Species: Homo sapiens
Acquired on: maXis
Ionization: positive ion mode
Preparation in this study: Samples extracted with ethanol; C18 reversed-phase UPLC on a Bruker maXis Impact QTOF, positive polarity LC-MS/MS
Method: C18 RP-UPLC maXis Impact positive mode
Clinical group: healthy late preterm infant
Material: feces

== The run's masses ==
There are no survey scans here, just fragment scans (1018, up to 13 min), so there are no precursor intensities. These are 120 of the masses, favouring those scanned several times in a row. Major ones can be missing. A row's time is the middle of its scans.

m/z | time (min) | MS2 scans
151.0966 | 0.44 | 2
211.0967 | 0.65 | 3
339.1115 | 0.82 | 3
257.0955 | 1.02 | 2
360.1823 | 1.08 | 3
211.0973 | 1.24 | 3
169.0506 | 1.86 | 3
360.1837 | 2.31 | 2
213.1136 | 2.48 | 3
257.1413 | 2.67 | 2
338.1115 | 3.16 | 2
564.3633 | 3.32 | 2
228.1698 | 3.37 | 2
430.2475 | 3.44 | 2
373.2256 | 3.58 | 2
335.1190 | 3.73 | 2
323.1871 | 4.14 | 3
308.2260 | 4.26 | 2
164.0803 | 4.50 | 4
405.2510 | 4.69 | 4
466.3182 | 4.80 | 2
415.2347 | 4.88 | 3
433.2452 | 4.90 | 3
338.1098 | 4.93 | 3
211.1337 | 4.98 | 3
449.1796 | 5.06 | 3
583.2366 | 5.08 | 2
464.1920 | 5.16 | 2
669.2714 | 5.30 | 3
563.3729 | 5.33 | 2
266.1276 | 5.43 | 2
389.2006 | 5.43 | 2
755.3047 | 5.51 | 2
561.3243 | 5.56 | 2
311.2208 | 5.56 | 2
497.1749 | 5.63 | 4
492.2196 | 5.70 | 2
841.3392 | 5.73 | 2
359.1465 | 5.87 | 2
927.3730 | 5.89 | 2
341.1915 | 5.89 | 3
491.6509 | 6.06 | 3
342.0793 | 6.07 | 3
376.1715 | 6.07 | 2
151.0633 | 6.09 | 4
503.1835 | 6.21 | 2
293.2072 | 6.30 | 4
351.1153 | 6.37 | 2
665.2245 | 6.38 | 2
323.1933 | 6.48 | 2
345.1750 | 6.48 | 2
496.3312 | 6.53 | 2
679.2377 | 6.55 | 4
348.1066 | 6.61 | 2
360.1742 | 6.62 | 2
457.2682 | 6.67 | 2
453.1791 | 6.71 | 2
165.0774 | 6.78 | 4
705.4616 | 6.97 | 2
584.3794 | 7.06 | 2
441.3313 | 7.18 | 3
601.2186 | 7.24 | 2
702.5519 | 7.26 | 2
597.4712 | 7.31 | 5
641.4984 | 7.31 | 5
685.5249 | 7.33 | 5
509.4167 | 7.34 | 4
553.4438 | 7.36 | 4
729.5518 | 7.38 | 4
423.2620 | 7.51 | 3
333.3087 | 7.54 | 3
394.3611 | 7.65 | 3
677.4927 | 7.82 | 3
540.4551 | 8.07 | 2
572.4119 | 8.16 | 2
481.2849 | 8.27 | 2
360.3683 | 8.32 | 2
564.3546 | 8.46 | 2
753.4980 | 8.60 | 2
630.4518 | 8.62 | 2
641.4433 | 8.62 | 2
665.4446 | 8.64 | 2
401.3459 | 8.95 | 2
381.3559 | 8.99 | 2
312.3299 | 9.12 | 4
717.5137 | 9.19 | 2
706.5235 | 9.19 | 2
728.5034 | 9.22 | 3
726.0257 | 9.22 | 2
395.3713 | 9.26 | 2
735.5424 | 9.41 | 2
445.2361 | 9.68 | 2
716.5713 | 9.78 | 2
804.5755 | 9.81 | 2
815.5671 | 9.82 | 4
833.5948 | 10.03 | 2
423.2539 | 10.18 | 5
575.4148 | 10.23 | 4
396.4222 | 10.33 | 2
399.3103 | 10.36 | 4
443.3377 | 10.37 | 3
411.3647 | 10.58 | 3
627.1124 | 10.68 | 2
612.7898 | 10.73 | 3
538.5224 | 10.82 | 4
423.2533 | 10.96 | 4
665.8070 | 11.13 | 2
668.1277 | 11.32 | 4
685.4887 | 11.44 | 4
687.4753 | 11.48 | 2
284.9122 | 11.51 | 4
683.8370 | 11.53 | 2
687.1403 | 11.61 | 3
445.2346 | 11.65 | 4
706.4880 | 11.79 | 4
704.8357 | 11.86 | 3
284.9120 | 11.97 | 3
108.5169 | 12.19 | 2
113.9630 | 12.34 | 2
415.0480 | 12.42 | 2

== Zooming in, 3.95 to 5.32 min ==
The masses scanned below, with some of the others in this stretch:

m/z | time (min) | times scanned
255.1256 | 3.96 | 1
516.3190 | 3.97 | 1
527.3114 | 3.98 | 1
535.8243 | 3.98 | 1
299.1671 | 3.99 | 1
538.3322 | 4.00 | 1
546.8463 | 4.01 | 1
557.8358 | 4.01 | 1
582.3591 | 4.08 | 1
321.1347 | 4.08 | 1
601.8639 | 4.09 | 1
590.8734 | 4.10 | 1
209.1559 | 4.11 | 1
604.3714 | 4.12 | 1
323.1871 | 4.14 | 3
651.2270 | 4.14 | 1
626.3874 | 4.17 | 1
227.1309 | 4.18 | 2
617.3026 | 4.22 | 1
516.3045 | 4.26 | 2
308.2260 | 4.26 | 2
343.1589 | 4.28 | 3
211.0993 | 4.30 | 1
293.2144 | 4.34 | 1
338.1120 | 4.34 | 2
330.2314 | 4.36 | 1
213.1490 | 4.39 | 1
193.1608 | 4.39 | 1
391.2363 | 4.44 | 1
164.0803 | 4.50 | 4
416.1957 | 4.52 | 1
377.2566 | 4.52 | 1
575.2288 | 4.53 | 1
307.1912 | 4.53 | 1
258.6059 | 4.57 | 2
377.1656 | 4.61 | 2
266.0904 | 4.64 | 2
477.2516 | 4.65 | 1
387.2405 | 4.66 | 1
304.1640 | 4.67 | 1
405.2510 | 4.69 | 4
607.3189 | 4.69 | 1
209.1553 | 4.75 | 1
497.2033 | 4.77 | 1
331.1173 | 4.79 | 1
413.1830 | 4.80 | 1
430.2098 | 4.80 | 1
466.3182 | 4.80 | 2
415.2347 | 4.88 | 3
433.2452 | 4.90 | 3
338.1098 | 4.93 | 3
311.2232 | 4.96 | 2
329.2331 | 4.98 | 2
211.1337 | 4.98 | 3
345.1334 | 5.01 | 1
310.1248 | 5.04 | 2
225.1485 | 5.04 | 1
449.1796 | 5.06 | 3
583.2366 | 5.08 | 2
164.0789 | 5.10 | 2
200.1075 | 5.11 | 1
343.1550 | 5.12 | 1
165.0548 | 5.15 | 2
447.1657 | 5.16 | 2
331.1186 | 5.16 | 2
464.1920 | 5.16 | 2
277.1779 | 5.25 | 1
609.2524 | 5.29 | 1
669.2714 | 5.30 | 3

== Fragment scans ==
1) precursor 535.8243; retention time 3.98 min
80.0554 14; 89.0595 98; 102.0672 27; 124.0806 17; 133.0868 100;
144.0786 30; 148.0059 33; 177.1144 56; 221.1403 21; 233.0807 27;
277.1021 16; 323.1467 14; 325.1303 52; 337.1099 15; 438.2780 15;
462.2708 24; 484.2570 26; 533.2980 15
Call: Fragments with one fitting formula: 89.0595 C4H9O2+. No confident formula. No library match.

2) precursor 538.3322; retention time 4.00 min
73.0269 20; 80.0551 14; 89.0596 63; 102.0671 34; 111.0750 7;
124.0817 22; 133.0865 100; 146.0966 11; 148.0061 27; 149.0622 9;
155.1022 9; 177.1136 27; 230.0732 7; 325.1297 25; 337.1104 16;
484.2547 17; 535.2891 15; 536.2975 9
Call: Fragments with one fitting formula: 146.0966 C10H12N+, 89.0596 C4H9O2+. No confident formula. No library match.

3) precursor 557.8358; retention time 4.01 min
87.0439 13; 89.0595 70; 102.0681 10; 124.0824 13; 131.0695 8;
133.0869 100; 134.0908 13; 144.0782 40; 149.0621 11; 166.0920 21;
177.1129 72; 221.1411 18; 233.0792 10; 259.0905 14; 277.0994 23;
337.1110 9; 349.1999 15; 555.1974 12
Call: Fragments with one fitting formula: 89.0595 C4H9O2+, 87.0439 C4H7O2+. No confident formula. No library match.

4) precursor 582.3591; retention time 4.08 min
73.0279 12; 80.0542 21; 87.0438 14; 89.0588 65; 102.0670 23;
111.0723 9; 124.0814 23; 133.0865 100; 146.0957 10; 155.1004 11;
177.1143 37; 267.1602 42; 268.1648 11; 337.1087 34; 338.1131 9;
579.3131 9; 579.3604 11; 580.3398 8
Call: Fragments with one fitting formula: 87.0438 C4H7O2+, 73.0279 C3H5O2+. No confident formula. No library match.

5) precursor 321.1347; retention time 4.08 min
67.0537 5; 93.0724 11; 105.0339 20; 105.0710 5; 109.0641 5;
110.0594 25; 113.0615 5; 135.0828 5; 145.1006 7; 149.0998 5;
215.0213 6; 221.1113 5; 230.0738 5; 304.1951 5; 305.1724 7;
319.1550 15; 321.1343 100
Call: Ion formula probably C17H21O6+. This scan alone may not settle the call.

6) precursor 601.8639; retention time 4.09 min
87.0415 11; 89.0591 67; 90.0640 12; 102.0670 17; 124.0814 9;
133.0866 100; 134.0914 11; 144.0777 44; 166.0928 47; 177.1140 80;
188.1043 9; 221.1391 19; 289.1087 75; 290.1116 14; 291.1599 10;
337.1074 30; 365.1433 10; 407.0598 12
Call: Fragments with one fitting formula: 89.0591 C4H9O2+. No confident formula. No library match.

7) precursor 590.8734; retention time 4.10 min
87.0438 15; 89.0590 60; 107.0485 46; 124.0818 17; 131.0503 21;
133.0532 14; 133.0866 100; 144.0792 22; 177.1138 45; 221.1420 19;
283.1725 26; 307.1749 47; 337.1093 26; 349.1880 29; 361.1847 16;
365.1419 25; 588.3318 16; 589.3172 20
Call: Fragments with one fitting formula: 89.0590 C4H9O2+, 87.0438 C4H7O2+. No confident formula. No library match.

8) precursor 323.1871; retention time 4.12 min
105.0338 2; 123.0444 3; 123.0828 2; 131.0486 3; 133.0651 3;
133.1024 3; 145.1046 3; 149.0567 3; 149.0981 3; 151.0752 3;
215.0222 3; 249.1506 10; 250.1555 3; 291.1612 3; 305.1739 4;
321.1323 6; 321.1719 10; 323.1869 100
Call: Ion formula probably C18H27O5+. This scan alone may not settle the call.

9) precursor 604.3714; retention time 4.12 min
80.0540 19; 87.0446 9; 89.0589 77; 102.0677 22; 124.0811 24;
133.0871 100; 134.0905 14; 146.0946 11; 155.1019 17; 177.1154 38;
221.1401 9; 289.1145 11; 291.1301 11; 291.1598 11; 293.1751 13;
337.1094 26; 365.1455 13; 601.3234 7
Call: Fragments with one fitting formula: 87.0446 C4H7O2+. No confident formula. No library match.

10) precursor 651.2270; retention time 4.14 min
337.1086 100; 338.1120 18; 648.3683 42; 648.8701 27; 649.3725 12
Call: Ion formula probably C36H36NaO10+. Confidence 0.87.

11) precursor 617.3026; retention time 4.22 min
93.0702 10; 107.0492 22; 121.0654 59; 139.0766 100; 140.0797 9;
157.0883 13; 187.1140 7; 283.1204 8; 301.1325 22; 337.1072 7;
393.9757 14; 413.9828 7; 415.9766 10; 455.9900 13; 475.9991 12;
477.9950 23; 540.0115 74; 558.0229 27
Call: Ion formula probably C33H45O11+. Some main peaks are unassigned, so the spectrum may be mixed.

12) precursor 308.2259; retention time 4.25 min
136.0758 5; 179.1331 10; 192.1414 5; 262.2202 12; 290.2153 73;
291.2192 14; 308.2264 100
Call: Precursor loses H2O to 290.2153, CH2O2 to 262.2202. No confident formula. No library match.

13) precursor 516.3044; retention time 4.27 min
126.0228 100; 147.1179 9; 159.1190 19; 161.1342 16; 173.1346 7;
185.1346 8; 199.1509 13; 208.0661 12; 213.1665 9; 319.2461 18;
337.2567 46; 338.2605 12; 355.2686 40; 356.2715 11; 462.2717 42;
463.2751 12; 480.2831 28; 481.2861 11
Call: [M+H]+ of C26H45NO7S, probably taurohyocholic acid, CC(CCC(=O)NCCS(=O)(=O)O)C1CCC2C3C(O)C(O)C4CC(O)CCC4(C)C3CCC12C. Confidence 0.74.
Chance of each structure for C26H45NO7S [M+H]+:
taurohyocholic acid, CC(CCC(=O)NCCS(=O)(=O)O)C1CCC2C3C(O)C(O)C4CC(O)CCC4(C)C3CCC12C, p=0.74
none of these, p=0.26
Peaks:
126.0228 C2H8NO3S+
147.1179 C11H15+
161.1342 C12H17+
173.1346 C13H17+
185.1346 C14H17+
208.0661 C7H14NO4S+
213.1665 C16H21+
355.2686 C21H39O2S+ loss of C5H7NO5
462.2717 C26H40NO4S+ loss of 3 H2O
480.2831 C26H42NO5S+ loss of 2 H2O

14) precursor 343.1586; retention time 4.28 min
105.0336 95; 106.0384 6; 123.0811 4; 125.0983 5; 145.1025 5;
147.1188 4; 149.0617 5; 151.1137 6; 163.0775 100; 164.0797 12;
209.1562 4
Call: Composition C20H23O5+; not identified further. Some main peaks are unassigned, so the spectrum may be mixed.

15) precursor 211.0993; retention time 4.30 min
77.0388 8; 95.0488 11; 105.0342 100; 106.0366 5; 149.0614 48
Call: [M+H]+ of C11H14O4, probably 2-(2-Hydroxyethoxy)ethyl benzoate, O=C(OCCOCCO)c1ccccc1. Confidence 0.75. Likely class: Benzene and substituted derivatives.
Chance of each structure for C11H14O4 [M+H]+:
2-(2-Hydroxyethoxy)ethyl benzoate, O=C(OCCOCCO)c1ccccc1, p=0.75
none of these, p=0.25
Peaks:
77.0388 C6H5+ phenyl
95.0488 C6H7O+ loss of C5H8O3
105.0342 C7H5O+ benzoyl
149.0614 C9H9O2+ loss of C2H6O2

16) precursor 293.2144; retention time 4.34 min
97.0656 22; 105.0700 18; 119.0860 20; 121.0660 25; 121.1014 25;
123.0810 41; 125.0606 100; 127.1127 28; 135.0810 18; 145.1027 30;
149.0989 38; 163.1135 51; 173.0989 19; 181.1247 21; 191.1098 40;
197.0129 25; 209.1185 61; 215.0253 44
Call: Ion formula probably C18H29O3+. Confidence 0.74.
Peaks:
97.0656 C6H9O+ loss of C12H20O2
105.0700 C8H9+ loss of C10H20O3
119.0860 C9H11+ loss of C9H18O3
121.0660 C8H9O+ loss of C10H20O2
121.1014 C9H13+ loss of C9H16O3
123.0810 C8H11O+ loss of C10H18O2
125.0606 C7H9O2+ loss of C11H20O
127.1127 C8H15O+ loss of C10H14O2
135.0810 C9H11O+ loss of C9H18O2
145.1027 C11H13+ loss of C7H16O3
163.1135 C11H15O+ loss of C7H14O2
209.1185 C12H17O3+ loss of C6H12

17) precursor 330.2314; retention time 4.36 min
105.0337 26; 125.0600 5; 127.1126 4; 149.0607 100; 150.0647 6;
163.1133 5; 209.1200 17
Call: Likely formula C17H28O5 ([M+NH4]+, ion C17H32NO5+). This scan alone may not settle the call. Confidence 0.75.
Peaks:
105.0337 C7H5O+
125.0600 C7H9O2+
127.1126 C8H15O+
149.0607 C9H9O2+
163.1133 C11H15O+

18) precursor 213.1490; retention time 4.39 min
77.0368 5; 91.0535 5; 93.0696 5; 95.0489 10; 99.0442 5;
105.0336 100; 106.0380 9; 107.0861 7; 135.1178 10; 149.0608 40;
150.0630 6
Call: Fragments with one fitting formula: 135.1178 C10H15+, 107.0861 C8H11+. No confident formula. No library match.

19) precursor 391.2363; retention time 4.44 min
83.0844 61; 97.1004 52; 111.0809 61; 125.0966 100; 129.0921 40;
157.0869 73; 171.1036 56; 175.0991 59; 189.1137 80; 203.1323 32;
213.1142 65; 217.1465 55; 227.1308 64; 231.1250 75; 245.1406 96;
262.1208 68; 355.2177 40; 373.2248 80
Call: Ion formula probably C19H35O8+.
Peaks:
111.0809 C7H11O+
125.0966 C8H13O+
129.0921 C7H13O2+
157.0869 C8H13O3+
171.1036 C9H15O3+
189.1137 C9H17O4+
213.1142 C11H17O4+ loss of C8H18O4
231.1250 C11H19O5+ loss of C8H16O3
245.1406 C12H21O5+ loss of C7H14O3
373.2248 C19H33O7+ loss of H2O

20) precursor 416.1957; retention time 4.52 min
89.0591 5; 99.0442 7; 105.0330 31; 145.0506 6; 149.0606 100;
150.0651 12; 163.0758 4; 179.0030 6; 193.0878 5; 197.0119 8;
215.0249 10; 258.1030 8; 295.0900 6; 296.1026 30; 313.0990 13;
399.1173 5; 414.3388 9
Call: Likely formula C19H26O9 ([M+NH4]+, ion C19H30NO9+). Confidence 0.71.
Chance of each structure for C19H26O9 [M+NH4]+:
O=C(O)CCC(=O)OCCOCCOCCOCCOC(=O)c1ccccc1 (in silico), p=0.20
none of these, p=0.80
Peaks:
89.0591 C4H9O2+
99.0442 C5H7O2+
105.0330 C7H5O+
145.0506 C6H9O4+
149.0606 C9H9O2+
163.0758 C10H11O2+
193.0878 C11H13O3+

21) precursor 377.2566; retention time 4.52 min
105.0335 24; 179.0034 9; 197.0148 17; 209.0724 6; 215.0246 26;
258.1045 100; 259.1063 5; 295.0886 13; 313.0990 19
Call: Ion formula probably C19H37O7+. This scan alone may not settle the call. Some main peaks are unassigned, so the spectrum may be mixed.

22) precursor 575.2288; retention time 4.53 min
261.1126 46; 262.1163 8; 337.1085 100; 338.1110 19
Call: Ion formula probably C31H36NaO9+. Confidence 0.60.

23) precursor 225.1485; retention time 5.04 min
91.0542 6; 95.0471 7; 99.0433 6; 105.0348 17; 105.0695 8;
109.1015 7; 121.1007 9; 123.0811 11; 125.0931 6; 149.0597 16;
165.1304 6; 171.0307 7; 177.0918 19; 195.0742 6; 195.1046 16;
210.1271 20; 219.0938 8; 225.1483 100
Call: Likely formula C13H20O3 ([M+H]+, ion C13H21O3+). This scan alone may not settle the call. Confidence 0.88.
Peaks:
91.0542 C7H7+ loss of C6H14O3
105.0348 C7H5O+
105.0695 C8H9+ loss of C5H12O3
109.1015 C8H13+ loss of C5H8O3
121.1007 C9H13+ loss of C4H8O3
123.0811 C8H11O+ loss of C5H10O2
177.0918 C11H13O2+
210.1271 C12H18O3+•
225.1483 C13H21O3+ (precursor)

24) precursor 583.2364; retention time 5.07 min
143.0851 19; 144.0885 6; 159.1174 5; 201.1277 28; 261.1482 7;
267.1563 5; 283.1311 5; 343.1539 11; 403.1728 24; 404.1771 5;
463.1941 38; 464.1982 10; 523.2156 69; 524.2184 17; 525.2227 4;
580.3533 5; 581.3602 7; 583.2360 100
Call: Ion formula probably C26H40NaO13+. Confidence 0.58.
Peaks:
143.0851 C11H11+
159.1174 C12H15+
201.1277 C14H17O+
267.1563 C13H24NaO4+
283.1311 C16H20NaO3+
343.1539 C18H24NaO5+
403.1728 C20H28NaO7+ loss of C6H12O6
463.1941 C22H32NaO9+ loss of C4H8O4
523.2156 C24H36NaO11+ loss of C2H4O2
583.2360 C26H40NaO13+ (precursor)

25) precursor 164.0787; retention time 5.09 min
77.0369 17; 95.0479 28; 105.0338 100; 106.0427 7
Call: Composition C10H11O2+; not identified further. What was isolated is the M+1 isotope of that ion. Confidence 0.91.

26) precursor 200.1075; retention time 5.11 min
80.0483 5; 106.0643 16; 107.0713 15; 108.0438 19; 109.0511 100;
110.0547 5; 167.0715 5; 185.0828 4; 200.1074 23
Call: Ion formula probably C13H14NO+. This scan alone may not settle the call.

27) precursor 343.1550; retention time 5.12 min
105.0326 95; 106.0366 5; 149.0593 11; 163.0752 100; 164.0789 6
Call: [M+H]+ of C20H22O5; a weak lead is Di(propylene glycol) dibenzoate, CC(COCC(C)OC(=O)c1ccccc1)OC(=O)c1ccccc1 or something close to it. This scan alone may not settle the call. Confidence 0.60.
Chance of each structure for C20H22O5 [M+H]+:
Di(propylene glycol) dibenzoate, CC(COCC(C)OC(=O)c1ccccc1)OC(=O)c1ccccc1, p=0.40
2-(2-benzoyloxypropoxy)propyl benzoate, CC(COC(=O)c1ccccc1)OCC(C)OC(=O)c1ccccc1, p=0.18
3-(3-benzoyloxypropoxy)propyl benzoate, O=C(OCCCOCCCOC(=O)c1ccccc1)c1ccccc1, p=0.09
3-(2-benzoyloxypropoxy)propyl benzoate, CC(COCCCOC(=O)c1ccccc1)OC(=O)c1ccccc1, p=0.03
none of these, p=0.30
Peaks:
149.0593 C9H9O2+ loss of C11H14O3
163.0752 C10H11O2+ loss of C10H12O3

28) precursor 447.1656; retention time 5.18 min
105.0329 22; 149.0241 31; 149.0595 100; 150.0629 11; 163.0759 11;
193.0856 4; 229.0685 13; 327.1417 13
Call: Ion formula probably C23H27O9+. Confidence 0.90. Likely class: Benzene and substituted derivatives.
Chance of each structure for C23H26O9 [M+H]+:
O=C(OCCOCCOCCOCCOC(=O)c1ccccc1C(=O)O)c1ccccc1 (in silico), p=0.13
O=C(OCCOCCOC(=O)c1ccccc1C(=O)OCCOCCO)c1ccccc1 (in silico), p=0.06
none of these, p=0.81
Peaks:
105.0329 C7H5O+
149.0241 C8H5O3+
149.0595 C9H9O2+
163.0759 C10H11O2+
193.0856 C11H13O3+

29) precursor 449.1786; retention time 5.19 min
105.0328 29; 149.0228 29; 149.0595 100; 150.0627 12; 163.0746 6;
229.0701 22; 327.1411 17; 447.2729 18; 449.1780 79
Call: Ion formula probably C21H30NaO9+. Confidence 0.51.
Peaks:
105.0328 C5H6NaO+
149.0228 C6H6NaO3+
149.0595 C9H9O2+
163.0746 C8H12NaO2+
229.0701 C8H14NaO6+
327.1411 C14H24NaO7+ loss of C7H6O2
449.1780 C21H30NaO9+ (precursor)

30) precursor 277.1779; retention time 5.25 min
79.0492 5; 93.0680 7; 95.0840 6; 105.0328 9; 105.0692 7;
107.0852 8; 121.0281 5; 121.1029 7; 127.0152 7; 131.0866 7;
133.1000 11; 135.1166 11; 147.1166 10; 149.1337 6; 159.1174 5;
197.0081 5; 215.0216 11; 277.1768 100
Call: Ion formula probably C15H26NaO3+. This scan alone may not settle the call. Confidence 0.82.
Chance of each structure for C15H26O3 [M+Na]+:
6-Acetoxydihydrotheaspirane, CC(=O)OC1(C)CCCC(C)(C)C12CCC(C)O2, p=0.43
none of these, p=0.57
Peaks:
107.0852 C8H11+ loss of C7H15NaO3
121.1029 C9H13+ loss of C6H13NaO3
131.0866 C10H11+
135.1166 C10H15+ loss of C5H11NaO3
147.1166 C11H15+
149.1337 C11H17+ loss of C4H9NaO3
159.1174 C12H15+
277.1768 C15H26NaO3+ (precursor)

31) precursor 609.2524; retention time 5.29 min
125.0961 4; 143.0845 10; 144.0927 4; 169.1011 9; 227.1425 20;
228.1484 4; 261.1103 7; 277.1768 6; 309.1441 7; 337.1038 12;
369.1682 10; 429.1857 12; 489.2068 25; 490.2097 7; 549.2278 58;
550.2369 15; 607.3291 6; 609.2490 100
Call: Precursor loses C2H4O2 to 549.2278, C6H12O6 to 429.1857. No confident formula. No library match.

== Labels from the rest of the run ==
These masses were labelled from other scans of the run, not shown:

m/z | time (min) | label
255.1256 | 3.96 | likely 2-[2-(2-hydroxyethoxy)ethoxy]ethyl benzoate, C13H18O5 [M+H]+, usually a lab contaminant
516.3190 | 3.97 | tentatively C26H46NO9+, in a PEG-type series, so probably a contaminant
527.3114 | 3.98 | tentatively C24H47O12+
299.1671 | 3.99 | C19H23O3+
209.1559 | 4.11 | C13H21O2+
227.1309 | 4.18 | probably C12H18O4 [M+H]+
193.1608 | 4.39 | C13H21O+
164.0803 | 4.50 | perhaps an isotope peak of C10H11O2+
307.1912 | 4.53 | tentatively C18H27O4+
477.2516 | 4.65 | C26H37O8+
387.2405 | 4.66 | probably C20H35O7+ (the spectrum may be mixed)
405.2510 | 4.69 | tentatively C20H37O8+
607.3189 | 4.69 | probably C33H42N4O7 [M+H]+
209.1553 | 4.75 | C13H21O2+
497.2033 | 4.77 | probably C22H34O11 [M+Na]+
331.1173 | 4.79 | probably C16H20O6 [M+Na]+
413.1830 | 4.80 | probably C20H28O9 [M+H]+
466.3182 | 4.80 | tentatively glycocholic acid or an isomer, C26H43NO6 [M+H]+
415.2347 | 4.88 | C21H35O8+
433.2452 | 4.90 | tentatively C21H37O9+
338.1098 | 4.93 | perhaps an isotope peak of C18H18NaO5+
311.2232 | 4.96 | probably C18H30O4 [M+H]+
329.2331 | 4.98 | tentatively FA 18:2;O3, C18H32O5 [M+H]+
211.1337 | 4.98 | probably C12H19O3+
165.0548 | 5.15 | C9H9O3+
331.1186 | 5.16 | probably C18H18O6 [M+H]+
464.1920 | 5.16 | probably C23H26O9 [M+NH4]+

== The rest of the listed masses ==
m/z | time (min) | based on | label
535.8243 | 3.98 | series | probably a PEG-type polymer or detergent, one of a series 44.026 Da apart in neutral mass
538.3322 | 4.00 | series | probably a PEG-type polymer or detergent, one of a series 44.026 Da apart in neutral mass
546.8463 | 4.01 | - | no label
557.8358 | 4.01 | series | probably a PEG-type polymer or detergent, one of a series 44.026 Da apart in neutral mass
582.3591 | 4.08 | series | probably a PEG-type polymer or detergent, one of a series 44.026 Da apart in neutral mass
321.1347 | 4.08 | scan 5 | tentatively C17H21O6+
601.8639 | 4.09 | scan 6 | no label
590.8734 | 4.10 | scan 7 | no label
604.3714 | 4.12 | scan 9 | no label
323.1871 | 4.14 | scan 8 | tentatively C18H27O5+
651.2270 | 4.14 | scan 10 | tentatively C36H36NaO10+
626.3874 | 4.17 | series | probably a PEG-type polymer or detergent, one of a series 44.026 Da apart in neutral mass
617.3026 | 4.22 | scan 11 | tentatively C33H45O11+ (the spectrum may be mixed)
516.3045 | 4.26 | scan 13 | likely taurohyocholic acid, C26H45NO7S [M+H]+
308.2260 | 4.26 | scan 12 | no label
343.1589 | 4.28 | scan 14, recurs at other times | probably C20H23O5+ (the spectrum may be mixed) (perhaps background, or a peak's tail)
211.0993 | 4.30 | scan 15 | likely 2-(2-Hydroxyethoxy)ethyl benzoate, C11H14O4 [M+H]+, usually a lab contaminant
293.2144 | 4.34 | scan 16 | tentatively C18H29O3+
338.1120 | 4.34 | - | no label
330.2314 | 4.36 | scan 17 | probably C17H28O5 [M+NH4]+
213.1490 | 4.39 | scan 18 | no label
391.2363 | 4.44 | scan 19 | tentatively C19H35O8+
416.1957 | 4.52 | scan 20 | probably C19H26O9 [M+NH4]+
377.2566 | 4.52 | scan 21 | tentatively C19H37O7+ (the spectrum may be mixed)
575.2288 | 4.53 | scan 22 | tentatively C31H36NaO9+
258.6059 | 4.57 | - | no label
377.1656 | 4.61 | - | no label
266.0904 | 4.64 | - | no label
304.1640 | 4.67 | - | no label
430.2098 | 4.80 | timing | probably [M+NH4]+ of the molecule that gives 413.1830 (C20H28O9)
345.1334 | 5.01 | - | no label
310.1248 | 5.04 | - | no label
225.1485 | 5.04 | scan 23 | probably C13H20O3 [M+H]+
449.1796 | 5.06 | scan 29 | tentatively C21H30NaO9+
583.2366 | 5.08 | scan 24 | tentatively C26H40NaO13+
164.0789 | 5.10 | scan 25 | perhaps an isotope peak of C10H11O2+
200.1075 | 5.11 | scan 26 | tentatively C13H14NO+
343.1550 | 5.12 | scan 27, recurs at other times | tentatively Di(propylene glycol) dibenzoate or an isomer, C20H22O5 [M+H]+, usually a lab contaminant (perhaps background, or a peak's tail)
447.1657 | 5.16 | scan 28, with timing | probably [M+H]+ of the molecule that gives 464.1920 (C23H26O9)
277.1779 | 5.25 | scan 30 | tentatively C15H26NaO3+
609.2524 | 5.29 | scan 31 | no label
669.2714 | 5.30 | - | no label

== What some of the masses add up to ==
- At 4.80 min, 2 masses probably come from one molecule, C20H28O9: 413.1830 [M+H]+ and 430.2098 [M+NH4]+.
- At 5.16 min, 2 masses probably come from one molecule, C23H26O9: 464.1920 [M+NH4]+ and 447.1657 [M+H]+.